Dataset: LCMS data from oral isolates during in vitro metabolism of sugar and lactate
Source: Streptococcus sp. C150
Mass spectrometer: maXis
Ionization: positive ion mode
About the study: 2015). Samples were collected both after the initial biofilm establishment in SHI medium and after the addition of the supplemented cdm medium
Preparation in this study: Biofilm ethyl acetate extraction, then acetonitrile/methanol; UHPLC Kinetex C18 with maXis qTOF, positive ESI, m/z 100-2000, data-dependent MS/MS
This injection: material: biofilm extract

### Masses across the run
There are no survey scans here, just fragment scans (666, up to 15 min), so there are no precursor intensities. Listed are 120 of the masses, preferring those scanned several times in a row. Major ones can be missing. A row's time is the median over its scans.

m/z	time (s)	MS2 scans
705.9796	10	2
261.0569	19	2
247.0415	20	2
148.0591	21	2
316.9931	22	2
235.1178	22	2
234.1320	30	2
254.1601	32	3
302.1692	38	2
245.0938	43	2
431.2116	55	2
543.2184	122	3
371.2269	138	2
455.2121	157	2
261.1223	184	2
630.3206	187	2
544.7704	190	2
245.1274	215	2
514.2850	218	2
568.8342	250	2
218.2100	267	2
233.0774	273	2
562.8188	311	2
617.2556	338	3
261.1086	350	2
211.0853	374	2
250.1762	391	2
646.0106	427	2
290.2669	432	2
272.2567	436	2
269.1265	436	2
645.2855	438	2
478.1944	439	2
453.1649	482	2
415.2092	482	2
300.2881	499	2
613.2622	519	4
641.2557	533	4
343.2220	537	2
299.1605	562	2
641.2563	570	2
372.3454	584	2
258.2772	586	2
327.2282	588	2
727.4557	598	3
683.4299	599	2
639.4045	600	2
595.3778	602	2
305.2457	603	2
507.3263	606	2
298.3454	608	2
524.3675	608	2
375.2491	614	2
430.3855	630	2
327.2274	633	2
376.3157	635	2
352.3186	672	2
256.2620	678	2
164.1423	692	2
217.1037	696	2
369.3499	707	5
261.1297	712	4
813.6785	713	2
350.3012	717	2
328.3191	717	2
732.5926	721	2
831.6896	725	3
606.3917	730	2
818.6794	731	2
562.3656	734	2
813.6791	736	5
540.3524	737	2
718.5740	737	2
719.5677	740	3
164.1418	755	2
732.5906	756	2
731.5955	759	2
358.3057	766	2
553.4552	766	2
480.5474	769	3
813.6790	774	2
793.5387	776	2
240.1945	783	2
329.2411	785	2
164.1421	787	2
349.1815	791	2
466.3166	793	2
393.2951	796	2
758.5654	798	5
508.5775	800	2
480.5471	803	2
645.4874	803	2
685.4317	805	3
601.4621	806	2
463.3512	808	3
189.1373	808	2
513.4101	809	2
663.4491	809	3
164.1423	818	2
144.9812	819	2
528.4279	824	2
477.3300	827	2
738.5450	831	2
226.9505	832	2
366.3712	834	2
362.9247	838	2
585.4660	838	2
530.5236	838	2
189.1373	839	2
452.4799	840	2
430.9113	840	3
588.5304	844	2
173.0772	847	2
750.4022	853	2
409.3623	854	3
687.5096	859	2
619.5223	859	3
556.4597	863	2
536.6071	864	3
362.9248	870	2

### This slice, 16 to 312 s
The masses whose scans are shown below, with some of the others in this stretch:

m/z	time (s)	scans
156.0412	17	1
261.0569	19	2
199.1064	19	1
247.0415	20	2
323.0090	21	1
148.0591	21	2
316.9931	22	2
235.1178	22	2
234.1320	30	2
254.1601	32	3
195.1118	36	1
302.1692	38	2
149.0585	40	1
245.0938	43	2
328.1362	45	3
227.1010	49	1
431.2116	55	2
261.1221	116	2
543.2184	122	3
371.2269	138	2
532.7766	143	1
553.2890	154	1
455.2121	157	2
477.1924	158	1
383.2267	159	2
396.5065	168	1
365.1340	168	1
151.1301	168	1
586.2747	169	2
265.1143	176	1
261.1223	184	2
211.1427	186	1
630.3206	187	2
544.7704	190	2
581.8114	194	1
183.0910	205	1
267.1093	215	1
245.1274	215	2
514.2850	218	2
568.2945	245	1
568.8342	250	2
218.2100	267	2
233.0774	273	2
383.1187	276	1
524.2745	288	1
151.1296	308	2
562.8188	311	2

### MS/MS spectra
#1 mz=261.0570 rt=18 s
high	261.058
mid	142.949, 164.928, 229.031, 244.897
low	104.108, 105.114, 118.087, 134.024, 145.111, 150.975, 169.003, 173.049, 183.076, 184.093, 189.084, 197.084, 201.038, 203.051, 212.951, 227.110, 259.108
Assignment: Losses from the precursor: CH4O to 229.031. By mass alone: 118.087 C5H12NO2+, 105.114 C3H13N4+.

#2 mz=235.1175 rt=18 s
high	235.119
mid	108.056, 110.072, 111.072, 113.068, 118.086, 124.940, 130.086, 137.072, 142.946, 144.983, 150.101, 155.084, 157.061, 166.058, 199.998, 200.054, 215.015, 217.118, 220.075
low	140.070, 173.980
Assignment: Best ion formula, uncertain: C11H15N4O2+. This scan alone may not settle the call.

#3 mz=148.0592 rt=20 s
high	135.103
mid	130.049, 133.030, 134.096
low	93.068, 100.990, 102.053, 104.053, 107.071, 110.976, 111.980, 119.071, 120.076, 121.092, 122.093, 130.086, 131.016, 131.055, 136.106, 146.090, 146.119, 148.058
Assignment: Best ion formula, uncertain: C5H10NO4+. This scan alone may not settle the call. Some main peaks are unassigned, so the spectrum may be mixed.

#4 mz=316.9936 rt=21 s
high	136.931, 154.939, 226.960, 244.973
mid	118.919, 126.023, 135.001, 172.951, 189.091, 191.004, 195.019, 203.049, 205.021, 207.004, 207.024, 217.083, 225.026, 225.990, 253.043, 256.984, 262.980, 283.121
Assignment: Losses from the precursor: C6H10O5 to 154.939, C6H12O6 to 136.931.

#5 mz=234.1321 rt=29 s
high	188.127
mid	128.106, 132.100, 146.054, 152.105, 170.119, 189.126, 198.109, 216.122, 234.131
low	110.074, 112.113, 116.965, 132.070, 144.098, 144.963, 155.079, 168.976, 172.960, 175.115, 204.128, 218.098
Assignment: Composition C10H20NO5+; not identified further. This scan alone may not settle the call. Confidence 0.91.
Peak formulas, by exact mass: 234.131 precursor; 216.122 C10H18NO4+; 188.127 C9H18NO3+; 170.119 C9H16NO2+; 152.105 C9H14NO+; 132.100 C6H14NO2+; 128.106 C7H14NO+; 112.113 C7H14N+

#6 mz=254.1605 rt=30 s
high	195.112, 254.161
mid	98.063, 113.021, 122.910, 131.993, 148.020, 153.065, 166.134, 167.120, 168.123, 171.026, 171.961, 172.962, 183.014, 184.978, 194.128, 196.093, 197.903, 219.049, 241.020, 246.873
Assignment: Composition C11H20N5O2+; not identified further. This scan alone may not settle the call. Some main peaks are unassigned, so the spectrum may be mixed.

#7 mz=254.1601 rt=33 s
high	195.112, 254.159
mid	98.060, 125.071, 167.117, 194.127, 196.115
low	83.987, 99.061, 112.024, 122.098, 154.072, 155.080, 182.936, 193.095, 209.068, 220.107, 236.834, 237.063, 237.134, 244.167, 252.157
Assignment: Best ion formula, uncertain: C11H20N5O2+. This scan alone may not settle the call. Confidence 0.69.
Peak formulas, by exact mass: 237.134 C11H17N4O2+; 195.112 C10H15N2O2+; 194.127 C10H16N3O+; 167.117 C9H15N2O+; 125.071 C6H9N2O+; 122.098 C8H12N+; 98.060 C5H8NO+
Structure candidates for C11H19N5O2 [M+H]+, most likely first: 43% Verpacamide A, NC(N)=NCCCC1NC(=O)C2CCCN2C1=O; 57% not listed

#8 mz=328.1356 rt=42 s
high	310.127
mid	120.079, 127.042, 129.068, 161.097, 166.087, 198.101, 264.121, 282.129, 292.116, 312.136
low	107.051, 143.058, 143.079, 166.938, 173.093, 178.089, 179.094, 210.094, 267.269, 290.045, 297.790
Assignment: Losses from the precursor: CH2O2 to 282.129. Tentative formulas, best first: C13H23NNaO7+ 0.37.

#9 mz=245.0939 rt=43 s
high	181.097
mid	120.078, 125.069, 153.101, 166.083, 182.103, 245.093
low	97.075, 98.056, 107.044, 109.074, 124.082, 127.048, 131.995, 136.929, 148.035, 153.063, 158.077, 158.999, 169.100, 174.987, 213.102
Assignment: Best ion formula, uncertain: C13H13N2O3+.

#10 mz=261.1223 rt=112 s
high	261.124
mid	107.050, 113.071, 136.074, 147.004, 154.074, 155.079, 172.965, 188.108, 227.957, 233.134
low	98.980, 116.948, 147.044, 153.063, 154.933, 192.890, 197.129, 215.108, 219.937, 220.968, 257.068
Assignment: [M+H]+ of C14H16N2O3; a weak lead is cyclo(tyrosyl-prolyl), O=C1NC(Cc2ccc(O)cc2)C(=O)N2CCCC12 or something close to it.

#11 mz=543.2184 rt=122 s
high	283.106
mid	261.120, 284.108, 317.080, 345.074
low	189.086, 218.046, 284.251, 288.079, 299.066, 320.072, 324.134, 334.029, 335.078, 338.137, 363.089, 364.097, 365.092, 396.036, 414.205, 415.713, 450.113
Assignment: Composition C28H32N4NaO6+; not identified further. This scan alone may not settle the call. Confidence 0.96.
Peak formulas, by exact mass: 363.089 C21H15O6+; 334.029 C16H9NNaO6+; 218.046 C11H8NO4+

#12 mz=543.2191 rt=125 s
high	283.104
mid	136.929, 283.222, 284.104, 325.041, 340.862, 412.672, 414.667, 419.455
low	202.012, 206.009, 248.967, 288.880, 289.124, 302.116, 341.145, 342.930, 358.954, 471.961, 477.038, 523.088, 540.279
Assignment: Composition C28H32N4NaO6+; not identified further. This scan alone may not settle the call. Confidence 0.96.

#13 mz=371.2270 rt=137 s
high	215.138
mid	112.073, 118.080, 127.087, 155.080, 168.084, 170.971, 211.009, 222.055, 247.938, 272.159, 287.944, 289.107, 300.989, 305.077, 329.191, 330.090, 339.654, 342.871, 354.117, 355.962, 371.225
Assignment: Likely formula C17H30N4O5 ([M+H]+, ion C17H31N4O5+). This scan alone may not settle the call. Confidence 0.83.
Peak formulas, by exact mass: 371.225 precursor; 272.159 C12H22N3O4+; 215.138 C10H19N2O3+; 155.080 C7H11N2O2+; 127.087 C6H11N2O+
Structure candidates for C17H30N4O5 [M+H]+, most likely first: 18% CC(C)C(N)C(=O)NCC(=O)N1CCCC1C(=O)NC(C(=O)O)C(C)C (in silico); 82% not listed

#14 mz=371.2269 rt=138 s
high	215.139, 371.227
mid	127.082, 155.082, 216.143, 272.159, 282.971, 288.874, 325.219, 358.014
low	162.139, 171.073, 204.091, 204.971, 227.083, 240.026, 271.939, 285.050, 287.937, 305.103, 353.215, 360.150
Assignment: Likely formula C17H30N4O5 ([M+H]+, ion C17H31N4O5+). This scan alone may not settle the call. Confidence 0.78.
Peak formulas, by exact mass: 371.227 precursor; 353.215 C17H29N4O4+; 325.219 C16H29N4O3+; 272.159 C12H22N3O4+; 215.139 C10H19N2O3+; 155.082 C7H11N2O2+
Structure candidates for C17H30N4O5 [M+H]+, most likely first: 16% CC(C)C(N)C(=O)NCC(=O)N1CCCC1C(=O)NC(C(=O)O)C(C)C (in silico); 84% not listed

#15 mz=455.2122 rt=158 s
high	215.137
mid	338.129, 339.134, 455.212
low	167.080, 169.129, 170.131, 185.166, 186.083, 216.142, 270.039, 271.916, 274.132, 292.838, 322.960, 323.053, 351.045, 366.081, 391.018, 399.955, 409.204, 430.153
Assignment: Best ion formula, uncertain: C20H31N4O8+. This scan alone may not settle the call. Confidence 0.62.
Peak formulas, by exact mass: 455.212 precursor; 409.204 C19H29N4O6+; 339.134 C19H19N2O4+; 274.132 C18H16N3+; 215.137 C10H19N2O3+; 185.166 C10H21N2O+; 167.080 C8H11N2O2+
Structure candidates for C20H30N4O8 [M+H]+, most likely first: 12% CC(C)C(NC(=O)C1CCCN1C(=O)C(CCC(=O)O)NC(=O)C1CCC(=O)N1)C(=O)O (in silico); 88% not listed

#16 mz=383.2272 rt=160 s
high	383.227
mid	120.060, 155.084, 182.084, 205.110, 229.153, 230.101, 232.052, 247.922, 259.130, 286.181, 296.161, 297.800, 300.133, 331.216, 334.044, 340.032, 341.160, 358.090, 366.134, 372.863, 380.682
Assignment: Best ion formula, uncertain: C18H31N4O5+. This scan alone may not settle the call. Some main peaks are unassigned, so the spectrum may be mixed.

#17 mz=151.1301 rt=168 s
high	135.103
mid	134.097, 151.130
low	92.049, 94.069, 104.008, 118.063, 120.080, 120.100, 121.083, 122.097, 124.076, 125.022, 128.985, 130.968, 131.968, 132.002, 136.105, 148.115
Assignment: By mass alone: 120.100 C5H14NO2+.

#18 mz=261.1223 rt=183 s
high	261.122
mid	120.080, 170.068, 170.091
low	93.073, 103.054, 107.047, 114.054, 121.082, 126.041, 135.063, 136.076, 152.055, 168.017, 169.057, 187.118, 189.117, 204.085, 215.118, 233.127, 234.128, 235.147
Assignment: Best ion formula, uncertain: C14H17N2O3+. Confidence 0.59.
Peak formulas, by exact mass: 261.122 precursor; 233.127 C13H17N2O2+; 215.118 C13H15N2O+; 136.076 C8H10NO+; 120.080 C8H10N+; 114.054 C5H8NO2+; 107.047 C7H7O+; 103.054 C8H7+
Structure candidates for C14H16N2O3 [M+H]+, most likely first: 14% cyclo(Phe-4-Hyp), O=C1C(Cc2ccccc2)N=C(O)C2CC(O)CN12; 86% not listed

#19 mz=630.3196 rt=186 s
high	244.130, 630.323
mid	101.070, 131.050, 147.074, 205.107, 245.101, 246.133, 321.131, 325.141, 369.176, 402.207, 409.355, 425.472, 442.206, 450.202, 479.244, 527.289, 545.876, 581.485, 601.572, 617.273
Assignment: By mass alone: 101.070 C4H9N2O+.

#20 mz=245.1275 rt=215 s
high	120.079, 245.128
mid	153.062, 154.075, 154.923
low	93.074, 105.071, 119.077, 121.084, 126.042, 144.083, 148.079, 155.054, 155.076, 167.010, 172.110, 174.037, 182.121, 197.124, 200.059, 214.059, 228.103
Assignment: Best ion formula, uncertain: C14H17N2O2+.

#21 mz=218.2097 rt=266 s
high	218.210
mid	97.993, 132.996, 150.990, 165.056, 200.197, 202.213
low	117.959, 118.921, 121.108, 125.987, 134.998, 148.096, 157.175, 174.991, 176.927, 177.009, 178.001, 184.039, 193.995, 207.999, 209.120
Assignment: Best ion formula, uncertain: C12H28NO2+. This scan alone may not settle the call.

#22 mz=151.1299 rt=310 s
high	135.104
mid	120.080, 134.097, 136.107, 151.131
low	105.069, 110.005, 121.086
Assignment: Composition C10H16N+; not identified further. What was isolated is the M+1 isotope of that ion. Confidence 0.90.

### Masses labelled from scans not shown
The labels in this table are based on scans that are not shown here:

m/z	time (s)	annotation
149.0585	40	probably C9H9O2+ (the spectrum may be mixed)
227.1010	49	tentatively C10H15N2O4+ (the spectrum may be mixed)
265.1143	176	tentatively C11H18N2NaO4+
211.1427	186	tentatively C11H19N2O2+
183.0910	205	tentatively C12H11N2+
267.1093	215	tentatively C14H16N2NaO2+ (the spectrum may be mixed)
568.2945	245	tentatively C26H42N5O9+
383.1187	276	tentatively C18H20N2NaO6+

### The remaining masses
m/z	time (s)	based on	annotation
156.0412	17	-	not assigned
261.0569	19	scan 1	not assigned
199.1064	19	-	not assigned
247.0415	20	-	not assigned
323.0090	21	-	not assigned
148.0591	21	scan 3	tentatively C5H10NO4+ (the spectrum may be mixed)
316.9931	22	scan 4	not assigned
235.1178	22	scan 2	tentatively C11H15N4O2+
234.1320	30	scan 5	probably C10H20NO5+
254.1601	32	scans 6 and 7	probably C11H20N5O2+ (the spectrum may be mixed)
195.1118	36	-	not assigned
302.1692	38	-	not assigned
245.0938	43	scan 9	tentatively C13H13N2O3+
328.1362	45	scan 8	not assigned
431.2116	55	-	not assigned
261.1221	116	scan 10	tentatively cyclo(tyrosyl-prolyl) or an isomer, C14H16N2O3 [M+H]+
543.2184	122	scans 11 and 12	probably C28H32N4NaO6+
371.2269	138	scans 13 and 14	probably C17H30N4O5 [M+H]+
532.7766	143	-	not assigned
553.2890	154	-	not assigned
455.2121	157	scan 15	tentatively C20H31N4O8+
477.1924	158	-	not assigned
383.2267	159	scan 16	tentatively C18H31N4O5+ (the spectrum may be mixed)
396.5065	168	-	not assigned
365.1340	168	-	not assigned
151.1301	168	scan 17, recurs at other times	not assigned (perhaps background, or a peak's tail)
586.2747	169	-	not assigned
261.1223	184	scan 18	tentatively C14H17N2O3+
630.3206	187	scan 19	not assigned
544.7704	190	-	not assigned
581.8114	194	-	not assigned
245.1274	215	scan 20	tentatively C14H17N2O2+
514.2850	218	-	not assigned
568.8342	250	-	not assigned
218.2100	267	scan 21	tentatively C12H28NO2+
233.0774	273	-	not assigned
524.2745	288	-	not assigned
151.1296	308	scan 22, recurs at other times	perhaps an isotope peak of C10H16N+ (perhaps background, or a peak's tail)
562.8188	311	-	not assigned